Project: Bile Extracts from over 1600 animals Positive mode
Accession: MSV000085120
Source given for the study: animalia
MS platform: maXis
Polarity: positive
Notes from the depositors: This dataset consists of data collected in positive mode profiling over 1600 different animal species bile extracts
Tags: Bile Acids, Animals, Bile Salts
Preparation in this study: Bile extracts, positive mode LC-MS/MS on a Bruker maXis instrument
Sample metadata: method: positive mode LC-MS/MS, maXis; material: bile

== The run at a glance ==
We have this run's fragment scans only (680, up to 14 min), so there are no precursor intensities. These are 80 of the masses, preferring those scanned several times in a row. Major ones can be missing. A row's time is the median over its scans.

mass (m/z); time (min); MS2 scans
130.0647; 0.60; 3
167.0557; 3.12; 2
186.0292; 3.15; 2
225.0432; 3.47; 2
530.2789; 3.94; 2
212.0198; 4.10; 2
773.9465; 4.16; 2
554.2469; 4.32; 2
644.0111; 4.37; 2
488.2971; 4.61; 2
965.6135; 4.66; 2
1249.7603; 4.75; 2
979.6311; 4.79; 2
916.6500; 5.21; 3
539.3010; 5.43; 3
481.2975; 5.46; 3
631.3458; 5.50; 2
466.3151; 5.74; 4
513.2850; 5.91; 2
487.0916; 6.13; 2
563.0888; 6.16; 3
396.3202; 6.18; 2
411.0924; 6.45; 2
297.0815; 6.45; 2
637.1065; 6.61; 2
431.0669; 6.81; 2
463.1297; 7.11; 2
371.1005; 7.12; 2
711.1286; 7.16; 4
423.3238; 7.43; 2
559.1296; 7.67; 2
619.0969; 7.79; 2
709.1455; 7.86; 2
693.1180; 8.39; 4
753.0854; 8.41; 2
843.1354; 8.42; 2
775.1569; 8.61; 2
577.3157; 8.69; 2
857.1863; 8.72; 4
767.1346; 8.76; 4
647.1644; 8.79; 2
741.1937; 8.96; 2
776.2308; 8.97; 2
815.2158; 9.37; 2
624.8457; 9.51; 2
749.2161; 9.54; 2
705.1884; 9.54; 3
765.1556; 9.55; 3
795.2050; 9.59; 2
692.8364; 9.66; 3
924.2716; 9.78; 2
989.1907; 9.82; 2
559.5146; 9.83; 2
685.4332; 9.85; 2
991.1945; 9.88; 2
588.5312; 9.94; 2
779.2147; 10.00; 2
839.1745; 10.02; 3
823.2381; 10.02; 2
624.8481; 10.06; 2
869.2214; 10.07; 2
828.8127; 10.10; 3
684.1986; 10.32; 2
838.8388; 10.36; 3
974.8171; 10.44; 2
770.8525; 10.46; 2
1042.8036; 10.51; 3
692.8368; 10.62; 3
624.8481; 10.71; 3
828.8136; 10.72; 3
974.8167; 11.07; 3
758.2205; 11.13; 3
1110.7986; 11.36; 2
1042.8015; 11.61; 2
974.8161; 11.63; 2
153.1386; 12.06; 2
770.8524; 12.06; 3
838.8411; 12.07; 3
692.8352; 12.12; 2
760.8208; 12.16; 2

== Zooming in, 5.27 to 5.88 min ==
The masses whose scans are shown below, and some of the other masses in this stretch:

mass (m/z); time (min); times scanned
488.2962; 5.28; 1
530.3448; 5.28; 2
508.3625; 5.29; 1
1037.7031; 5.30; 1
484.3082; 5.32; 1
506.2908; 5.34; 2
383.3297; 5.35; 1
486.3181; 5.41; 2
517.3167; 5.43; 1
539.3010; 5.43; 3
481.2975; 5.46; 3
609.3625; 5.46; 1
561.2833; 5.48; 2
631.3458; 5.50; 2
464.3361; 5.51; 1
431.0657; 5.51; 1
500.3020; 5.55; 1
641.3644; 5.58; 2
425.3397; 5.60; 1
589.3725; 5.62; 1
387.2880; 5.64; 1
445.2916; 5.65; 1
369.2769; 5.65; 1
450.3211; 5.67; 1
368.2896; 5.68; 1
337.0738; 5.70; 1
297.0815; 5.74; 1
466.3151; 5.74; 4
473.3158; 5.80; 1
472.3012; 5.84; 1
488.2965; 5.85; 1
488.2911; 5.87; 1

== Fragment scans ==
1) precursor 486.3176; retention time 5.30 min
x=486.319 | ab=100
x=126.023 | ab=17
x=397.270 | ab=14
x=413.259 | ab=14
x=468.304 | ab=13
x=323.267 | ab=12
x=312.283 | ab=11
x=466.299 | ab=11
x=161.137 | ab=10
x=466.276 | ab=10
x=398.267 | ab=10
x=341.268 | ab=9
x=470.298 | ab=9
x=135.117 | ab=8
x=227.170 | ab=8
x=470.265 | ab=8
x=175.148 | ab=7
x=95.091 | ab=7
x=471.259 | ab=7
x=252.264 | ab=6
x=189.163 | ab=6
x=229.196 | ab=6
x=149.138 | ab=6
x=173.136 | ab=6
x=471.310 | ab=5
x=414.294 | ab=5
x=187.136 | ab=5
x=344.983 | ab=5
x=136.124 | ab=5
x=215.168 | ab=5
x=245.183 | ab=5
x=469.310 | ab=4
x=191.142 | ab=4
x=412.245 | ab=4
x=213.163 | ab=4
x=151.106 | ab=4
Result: By mass alone: 135.117 C10H15+. Formula: undetermined. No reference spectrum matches.

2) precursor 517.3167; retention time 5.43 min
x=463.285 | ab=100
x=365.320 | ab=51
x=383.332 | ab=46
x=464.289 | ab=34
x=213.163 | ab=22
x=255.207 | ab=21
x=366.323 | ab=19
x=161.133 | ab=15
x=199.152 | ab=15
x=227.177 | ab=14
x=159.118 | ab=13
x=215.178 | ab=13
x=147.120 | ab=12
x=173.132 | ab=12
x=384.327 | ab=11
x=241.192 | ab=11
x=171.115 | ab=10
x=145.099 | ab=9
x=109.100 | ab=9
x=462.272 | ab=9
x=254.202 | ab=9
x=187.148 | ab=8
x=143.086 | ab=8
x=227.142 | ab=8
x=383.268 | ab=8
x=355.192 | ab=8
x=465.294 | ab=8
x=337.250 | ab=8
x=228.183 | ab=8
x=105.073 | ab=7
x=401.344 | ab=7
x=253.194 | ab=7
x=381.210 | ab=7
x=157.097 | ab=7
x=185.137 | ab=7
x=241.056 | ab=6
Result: Ion C27H49O7S+, likely [M+H]+ of C27H48O7S; structure open. This scan alone may not settle the call. Estimated probability 0.84.
Peak assignments: 463.285 C27H43O4S+ loss of 3 H2O; 401.344 C24H49O2S+; 383.332 C24H47OS+; 355.192 C19H31O4S+; 253.194 C19H25+; 227.142 C16H19O+; 213.163 C16H21+; 199.152 C12H23S+; 187.148 C14H19+; 173.132 C13H17+; 161.133 C12H17+; 147.120 C8H19S+; 143.086 C11H11+; 105.073 C5H13S+

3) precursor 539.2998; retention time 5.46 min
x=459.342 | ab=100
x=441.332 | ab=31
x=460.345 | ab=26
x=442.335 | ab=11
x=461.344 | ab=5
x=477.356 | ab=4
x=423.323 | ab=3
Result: Elutes with scan 2, and the two masses fit one molecule, C27H48O7S, as [M+H]+ there and [M+Na]+ here. So this ion is probably C27H48NaO7S+.
Peak assignments: 459.342 C27H48NaO4+ loss of SO3; 441.332 C27H46NaO3+ loss of H2O4S

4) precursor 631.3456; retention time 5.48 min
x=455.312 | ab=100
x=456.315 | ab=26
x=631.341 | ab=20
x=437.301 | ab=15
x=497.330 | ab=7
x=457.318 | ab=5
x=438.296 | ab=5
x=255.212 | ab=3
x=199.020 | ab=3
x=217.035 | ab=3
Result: Ion C33H52NaO10+, likely [M+Na]+ of C33H52O10; structure open. Estimated probability 0.84. Class: Steroids and steroid derivatives.
Peak assignments: 631.341 precursor; 455.312 C27H44NaO4+; 437.301 C27H42NaO3+

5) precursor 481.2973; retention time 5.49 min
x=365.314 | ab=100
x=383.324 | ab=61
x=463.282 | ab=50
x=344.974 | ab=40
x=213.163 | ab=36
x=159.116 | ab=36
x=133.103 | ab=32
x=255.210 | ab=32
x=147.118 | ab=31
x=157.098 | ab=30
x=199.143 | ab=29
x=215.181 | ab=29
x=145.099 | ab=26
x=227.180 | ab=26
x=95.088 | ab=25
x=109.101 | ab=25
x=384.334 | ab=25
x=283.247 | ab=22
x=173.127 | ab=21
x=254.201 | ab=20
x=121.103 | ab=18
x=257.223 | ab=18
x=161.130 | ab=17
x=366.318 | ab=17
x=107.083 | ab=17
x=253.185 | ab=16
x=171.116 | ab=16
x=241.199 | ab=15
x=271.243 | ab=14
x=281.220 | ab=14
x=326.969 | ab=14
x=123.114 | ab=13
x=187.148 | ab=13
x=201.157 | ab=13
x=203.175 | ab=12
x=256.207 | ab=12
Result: Best ion formula, uncertain: C27H45O5S+. This scan alone may not settle the call. Much of the strong signal is not assigned to this ion.

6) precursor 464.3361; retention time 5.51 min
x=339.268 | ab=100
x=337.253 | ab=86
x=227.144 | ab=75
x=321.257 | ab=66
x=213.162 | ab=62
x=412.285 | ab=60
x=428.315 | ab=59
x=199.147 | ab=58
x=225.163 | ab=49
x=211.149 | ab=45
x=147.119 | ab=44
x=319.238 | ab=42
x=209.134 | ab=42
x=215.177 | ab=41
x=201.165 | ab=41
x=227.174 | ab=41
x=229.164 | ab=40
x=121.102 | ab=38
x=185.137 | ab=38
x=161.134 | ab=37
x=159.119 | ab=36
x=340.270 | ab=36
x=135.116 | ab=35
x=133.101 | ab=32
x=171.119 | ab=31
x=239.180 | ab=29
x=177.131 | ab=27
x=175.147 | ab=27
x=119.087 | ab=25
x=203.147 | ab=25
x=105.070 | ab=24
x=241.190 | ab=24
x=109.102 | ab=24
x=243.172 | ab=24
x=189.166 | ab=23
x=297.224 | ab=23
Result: The ion is C27H46NO5+. This scan alone may not settle the call.

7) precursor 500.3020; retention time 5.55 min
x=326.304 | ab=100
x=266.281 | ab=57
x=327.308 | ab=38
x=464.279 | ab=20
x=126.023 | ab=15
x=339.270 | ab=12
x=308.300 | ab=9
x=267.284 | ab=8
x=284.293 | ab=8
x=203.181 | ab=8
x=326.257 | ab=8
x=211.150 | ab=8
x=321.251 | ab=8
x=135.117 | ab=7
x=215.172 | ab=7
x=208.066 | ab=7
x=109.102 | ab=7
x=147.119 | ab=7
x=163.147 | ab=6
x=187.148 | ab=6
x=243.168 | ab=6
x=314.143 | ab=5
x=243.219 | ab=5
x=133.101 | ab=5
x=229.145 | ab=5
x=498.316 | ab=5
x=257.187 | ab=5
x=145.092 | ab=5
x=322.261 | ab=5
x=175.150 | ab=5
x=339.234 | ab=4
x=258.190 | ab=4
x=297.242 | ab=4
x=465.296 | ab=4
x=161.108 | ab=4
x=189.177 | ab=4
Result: Best ion formula, uncertain: C26H46NO6S+. Estimated probability 0.83.
Peak assignments: 326.304 C20H40NO2+; 314.143 C15H24NO4S+; 297.242 C18H33O3+; 284.293 C18H38NO+; 258.190 C14H28NOS+; 229.145 C12H21O4+; 211.150 C13H23S+; 187.148 C14H19+; 147.119 C8H19S+; 135.117 C10H15+; 133.101 C10H13+

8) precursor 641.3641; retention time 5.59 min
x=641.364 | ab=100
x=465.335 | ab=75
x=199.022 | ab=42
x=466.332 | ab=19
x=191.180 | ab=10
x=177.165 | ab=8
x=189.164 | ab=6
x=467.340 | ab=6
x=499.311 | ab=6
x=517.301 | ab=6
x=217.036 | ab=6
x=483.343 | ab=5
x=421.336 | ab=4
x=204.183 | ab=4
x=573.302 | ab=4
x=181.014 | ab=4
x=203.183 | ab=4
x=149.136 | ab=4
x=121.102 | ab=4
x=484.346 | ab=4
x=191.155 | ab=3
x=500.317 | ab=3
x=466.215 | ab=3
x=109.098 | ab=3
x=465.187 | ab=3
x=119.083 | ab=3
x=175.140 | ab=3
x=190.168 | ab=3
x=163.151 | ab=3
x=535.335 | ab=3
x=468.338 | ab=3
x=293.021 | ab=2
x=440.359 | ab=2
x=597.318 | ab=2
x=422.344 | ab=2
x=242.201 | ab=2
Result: Ion C35H54NaO9+, likely [M+Na]+ of C35H54O9; structure open. Estimated probability 0.85.
Peak assignments: 641.364 precursor; 573.302 C30H46NaO9+ loss of C5H8; 483.343 C29H48NaO4+; 199.022 C6H8NaO6+; 191.180 C14H23+; 189.164 C14H21+; 181.014 C8H5O5+; 121.102 C9H13+
Structure candidates for C35H54O9 [M+Na]+, most likely first: CC1(C)CCC2C(=O)CC3(C)C(=CCC4C5(C)CCC(OC6OC(C(=O)O)C(O)C(O)C6O)C(C)(CO)C5CCC43C)C2C1 (0.20); CC1(C)CCC2(O)C(=O)CC3(C)C(=CCC4C5(C)CCC(OC6OC(C(=O)O)C(O)C(O)C6O)C(C)(C)C5CCC43C)C2C1 (0.14); not listed (0.66)

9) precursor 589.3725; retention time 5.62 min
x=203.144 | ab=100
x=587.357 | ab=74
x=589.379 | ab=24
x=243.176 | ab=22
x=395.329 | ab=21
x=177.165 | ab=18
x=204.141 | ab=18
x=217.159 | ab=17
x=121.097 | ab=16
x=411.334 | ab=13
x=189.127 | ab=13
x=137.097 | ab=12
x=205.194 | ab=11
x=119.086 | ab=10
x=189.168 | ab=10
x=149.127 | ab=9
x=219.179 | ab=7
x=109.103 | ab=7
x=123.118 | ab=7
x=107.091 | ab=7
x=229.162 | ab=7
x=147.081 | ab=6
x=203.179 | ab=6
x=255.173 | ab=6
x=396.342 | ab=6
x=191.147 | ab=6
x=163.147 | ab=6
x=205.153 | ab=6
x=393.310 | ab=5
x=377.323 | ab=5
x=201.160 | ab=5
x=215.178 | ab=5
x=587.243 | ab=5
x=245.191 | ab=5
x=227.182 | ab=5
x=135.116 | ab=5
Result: Best ion formula, uncertain: C34H53O8+. Estimated probability 0.56.
Peak assignments: 589.379 precursor; 395.329 C28H43O+; 255.173 C18H23O+; 245.191 C17H25O+; 217.159 C15H21O+; 205.194 C15H25+; 203.179 C15H23+; 203.144 C14H19O+; 189.127 C13H17O+; 177.165 C13H21+; 163.147 C12H19+; 147.081 C10H11O+; 123.118 C9H15+; 119.086 C9H11+

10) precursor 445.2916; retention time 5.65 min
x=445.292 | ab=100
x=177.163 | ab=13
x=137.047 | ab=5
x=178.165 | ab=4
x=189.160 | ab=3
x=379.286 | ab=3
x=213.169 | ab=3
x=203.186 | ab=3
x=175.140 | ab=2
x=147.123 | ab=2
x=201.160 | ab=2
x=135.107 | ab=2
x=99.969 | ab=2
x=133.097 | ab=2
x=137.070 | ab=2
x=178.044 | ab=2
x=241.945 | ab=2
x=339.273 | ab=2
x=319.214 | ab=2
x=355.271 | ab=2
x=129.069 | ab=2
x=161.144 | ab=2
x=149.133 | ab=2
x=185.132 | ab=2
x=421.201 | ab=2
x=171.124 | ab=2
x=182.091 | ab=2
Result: The ion is C25H42NaO5+. Another ion of the same compound would help confirm this.

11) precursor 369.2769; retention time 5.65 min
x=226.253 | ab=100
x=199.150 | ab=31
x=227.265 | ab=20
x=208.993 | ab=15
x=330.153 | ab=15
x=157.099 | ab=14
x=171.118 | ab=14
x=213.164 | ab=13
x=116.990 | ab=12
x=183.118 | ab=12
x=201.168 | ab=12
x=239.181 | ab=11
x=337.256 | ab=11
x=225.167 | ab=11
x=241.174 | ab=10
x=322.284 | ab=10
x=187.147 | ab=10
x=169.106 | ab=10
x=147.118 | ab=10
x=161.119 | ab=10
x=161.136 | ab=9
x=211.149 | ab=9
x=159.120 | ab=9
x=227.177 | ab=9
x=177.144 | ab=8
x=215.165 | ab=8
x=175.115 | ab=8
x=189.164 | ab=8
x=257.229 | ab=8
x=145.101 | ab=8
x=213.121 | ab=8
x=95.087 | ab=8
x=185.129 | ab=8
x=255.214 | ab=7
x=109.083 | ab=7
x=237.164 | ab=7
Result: The ion is C25H37O2+. This scan alone may not settle the call. Much of the strong signal is not assigned to this ion.

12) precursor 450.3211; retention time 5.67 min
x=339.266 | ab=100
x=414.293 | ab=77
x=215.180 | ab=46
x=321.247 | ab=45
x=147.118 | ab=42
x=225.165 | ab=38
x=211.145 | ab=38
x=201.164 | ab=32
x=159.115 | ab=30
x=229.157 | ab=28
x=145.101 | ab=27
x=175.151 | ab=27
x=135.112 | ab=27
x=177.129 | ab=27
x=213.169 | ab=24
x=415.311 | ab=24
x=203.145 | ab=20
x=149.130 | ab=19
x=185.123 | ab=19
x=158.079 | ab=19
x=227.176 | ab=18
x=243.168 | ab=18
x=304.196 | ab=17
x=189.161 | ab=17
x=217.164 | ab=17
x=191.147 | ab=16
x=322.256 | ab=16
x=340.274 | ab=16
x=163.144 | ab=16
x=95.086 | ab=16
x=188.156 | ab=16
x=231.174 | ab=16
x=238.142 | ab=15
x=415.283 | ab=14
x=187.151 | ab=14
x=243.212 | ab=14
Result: The ion is C26H44NO5+. This scan alone may not settle the call.

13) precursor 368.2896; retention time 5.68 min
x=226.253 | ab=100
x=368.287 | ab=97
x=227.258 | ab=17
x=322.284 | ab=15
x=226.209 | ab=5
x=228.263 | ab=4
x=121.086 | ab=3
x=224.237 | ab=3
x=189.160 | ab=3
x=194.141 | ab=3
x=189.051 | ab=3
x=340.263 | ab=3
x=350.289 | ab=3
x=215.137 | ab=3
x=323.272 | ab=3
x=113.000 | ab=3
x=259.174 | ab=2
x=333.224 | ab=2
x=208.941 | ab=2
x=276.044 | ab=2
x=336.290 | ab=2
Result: Neutral losses: CH2O2 to 322.284. Formula candidates: C20H38N3O3+, score 0.38. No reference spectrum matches.

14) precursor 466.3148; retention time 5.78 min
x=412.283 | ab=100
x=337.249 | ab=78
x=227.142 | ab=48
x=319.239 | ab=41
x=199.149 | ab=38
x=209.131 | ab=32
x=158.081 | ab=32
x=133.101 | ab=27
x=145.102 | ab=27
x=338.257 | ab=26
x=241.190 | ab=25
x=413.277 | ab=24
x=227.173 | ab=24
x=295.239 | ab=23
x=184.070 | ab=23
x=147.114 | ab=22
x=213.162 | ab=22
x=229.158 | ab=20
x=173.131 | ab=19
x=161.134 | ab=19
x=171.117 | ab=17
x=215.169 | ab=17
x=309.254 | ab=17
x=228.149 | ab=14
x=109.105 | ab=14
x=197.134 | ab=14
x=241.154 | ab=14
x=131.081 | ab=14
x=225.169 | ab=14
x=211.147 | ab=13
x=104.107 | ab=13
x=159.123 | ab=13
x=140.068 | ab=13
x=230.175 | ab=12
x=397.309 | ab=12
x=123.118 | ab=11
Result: The ion is C26H44NO6+. This scan alone may not settle the call.

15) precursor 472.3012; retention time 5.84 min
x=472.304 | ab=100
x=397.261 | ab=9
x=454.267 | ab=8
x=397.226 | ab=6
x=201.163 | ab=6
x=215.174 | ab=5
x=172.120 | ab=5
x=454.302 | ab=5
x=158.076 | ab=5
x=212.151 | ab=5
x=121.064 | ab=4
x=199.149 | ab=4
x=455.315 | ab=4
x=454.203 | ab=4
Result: The ion is C26H43NNaO5+. Another ion of the same compound would help confirm this.

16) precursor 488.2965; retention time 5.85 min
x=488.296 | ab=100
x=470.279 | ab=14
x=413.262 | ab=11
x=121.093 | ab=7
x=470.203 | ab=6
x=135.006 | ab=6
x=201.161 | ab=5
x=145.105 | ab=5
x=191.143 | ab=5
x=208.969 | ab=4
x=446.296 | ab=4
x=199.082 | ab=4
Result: Best ion formula, uncertain: C26H43NNaO6+.

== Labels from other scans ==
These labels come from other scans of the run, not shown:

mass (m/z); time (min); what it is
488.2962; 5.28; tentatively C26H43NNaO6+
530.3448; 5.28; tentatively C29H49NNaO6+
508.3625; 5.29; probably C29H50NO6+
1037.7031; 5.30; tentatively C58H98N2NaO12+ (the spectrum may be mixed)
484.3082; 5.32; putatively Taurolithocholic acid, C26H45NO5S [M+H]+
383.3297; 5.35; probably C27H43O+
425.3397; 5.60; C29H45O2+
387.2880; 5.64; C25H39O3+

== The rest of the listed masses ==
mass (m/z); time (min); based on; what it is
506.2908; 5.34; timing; probably [M+Na]+ of the molecule that gives 484.3082 (putatively Taurolithocholic acid)
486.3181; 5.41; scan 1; no label
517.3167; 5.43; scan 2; probably C27H48O7S [M+H]+
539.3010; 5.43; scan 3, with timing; probably [M+Na]+ of the molecule that gives 517.3167 (C27H48O7S)
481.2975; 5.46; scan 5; tentatively C27H45O5S+ (the spectrum may be mixed)
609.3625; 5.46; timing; probably [M+H]+ of the molecule that gives 631.3458 (C33H52O10)
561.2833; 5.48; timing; probably [M+2Na-H]+ of the molecule that gives 517.3167 (C27H48O7S)
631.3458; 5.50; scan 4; probably C33H52O10 [M+Na]+
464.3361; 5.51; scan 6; probably C27H46NO5+
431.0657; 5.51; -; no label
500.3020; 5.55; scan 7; tentatively C26H46NO6S+
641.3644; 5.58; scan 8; probably C35H54O9 [M+Na]+
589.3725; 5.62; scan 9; tentatively C34H53O8+
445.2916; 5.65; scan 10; probably C25H42NaO5+
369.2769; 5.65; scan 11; probably C25H37O2+ (the spectrum may be mixed)
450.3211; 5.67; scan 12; probably C26H44NO5+
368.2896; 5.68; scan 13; no label
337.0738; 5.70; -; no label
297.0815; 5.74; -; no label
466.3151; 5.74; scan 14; probably C26H44NO6+
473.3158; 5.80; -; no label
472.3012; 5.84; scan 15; probably C26H43NNaO5+
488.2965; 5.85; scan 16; tentatively C26H43NNaO6+
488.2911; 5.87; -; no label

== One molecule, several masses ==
- At 5.32 min, 2 masses probably come from one molecule, putatively Taurolithocholic acid (C26H45NO5S): 484.3082 [M+H]+ and 506.2908 [M+Na]+.
- At 5.43 min, 3 masses probably come from one molecule, C27H48O7S: 517.3167 [M+H]+, 539.3010 [M+Na]+ and 561.2833 [M+2Na-H]+.
- At 5.50 min, 2 masses probably come from one molecule, C33H52O10: 631.3458 [M+Na]+ and 609.3625 [M+H]+.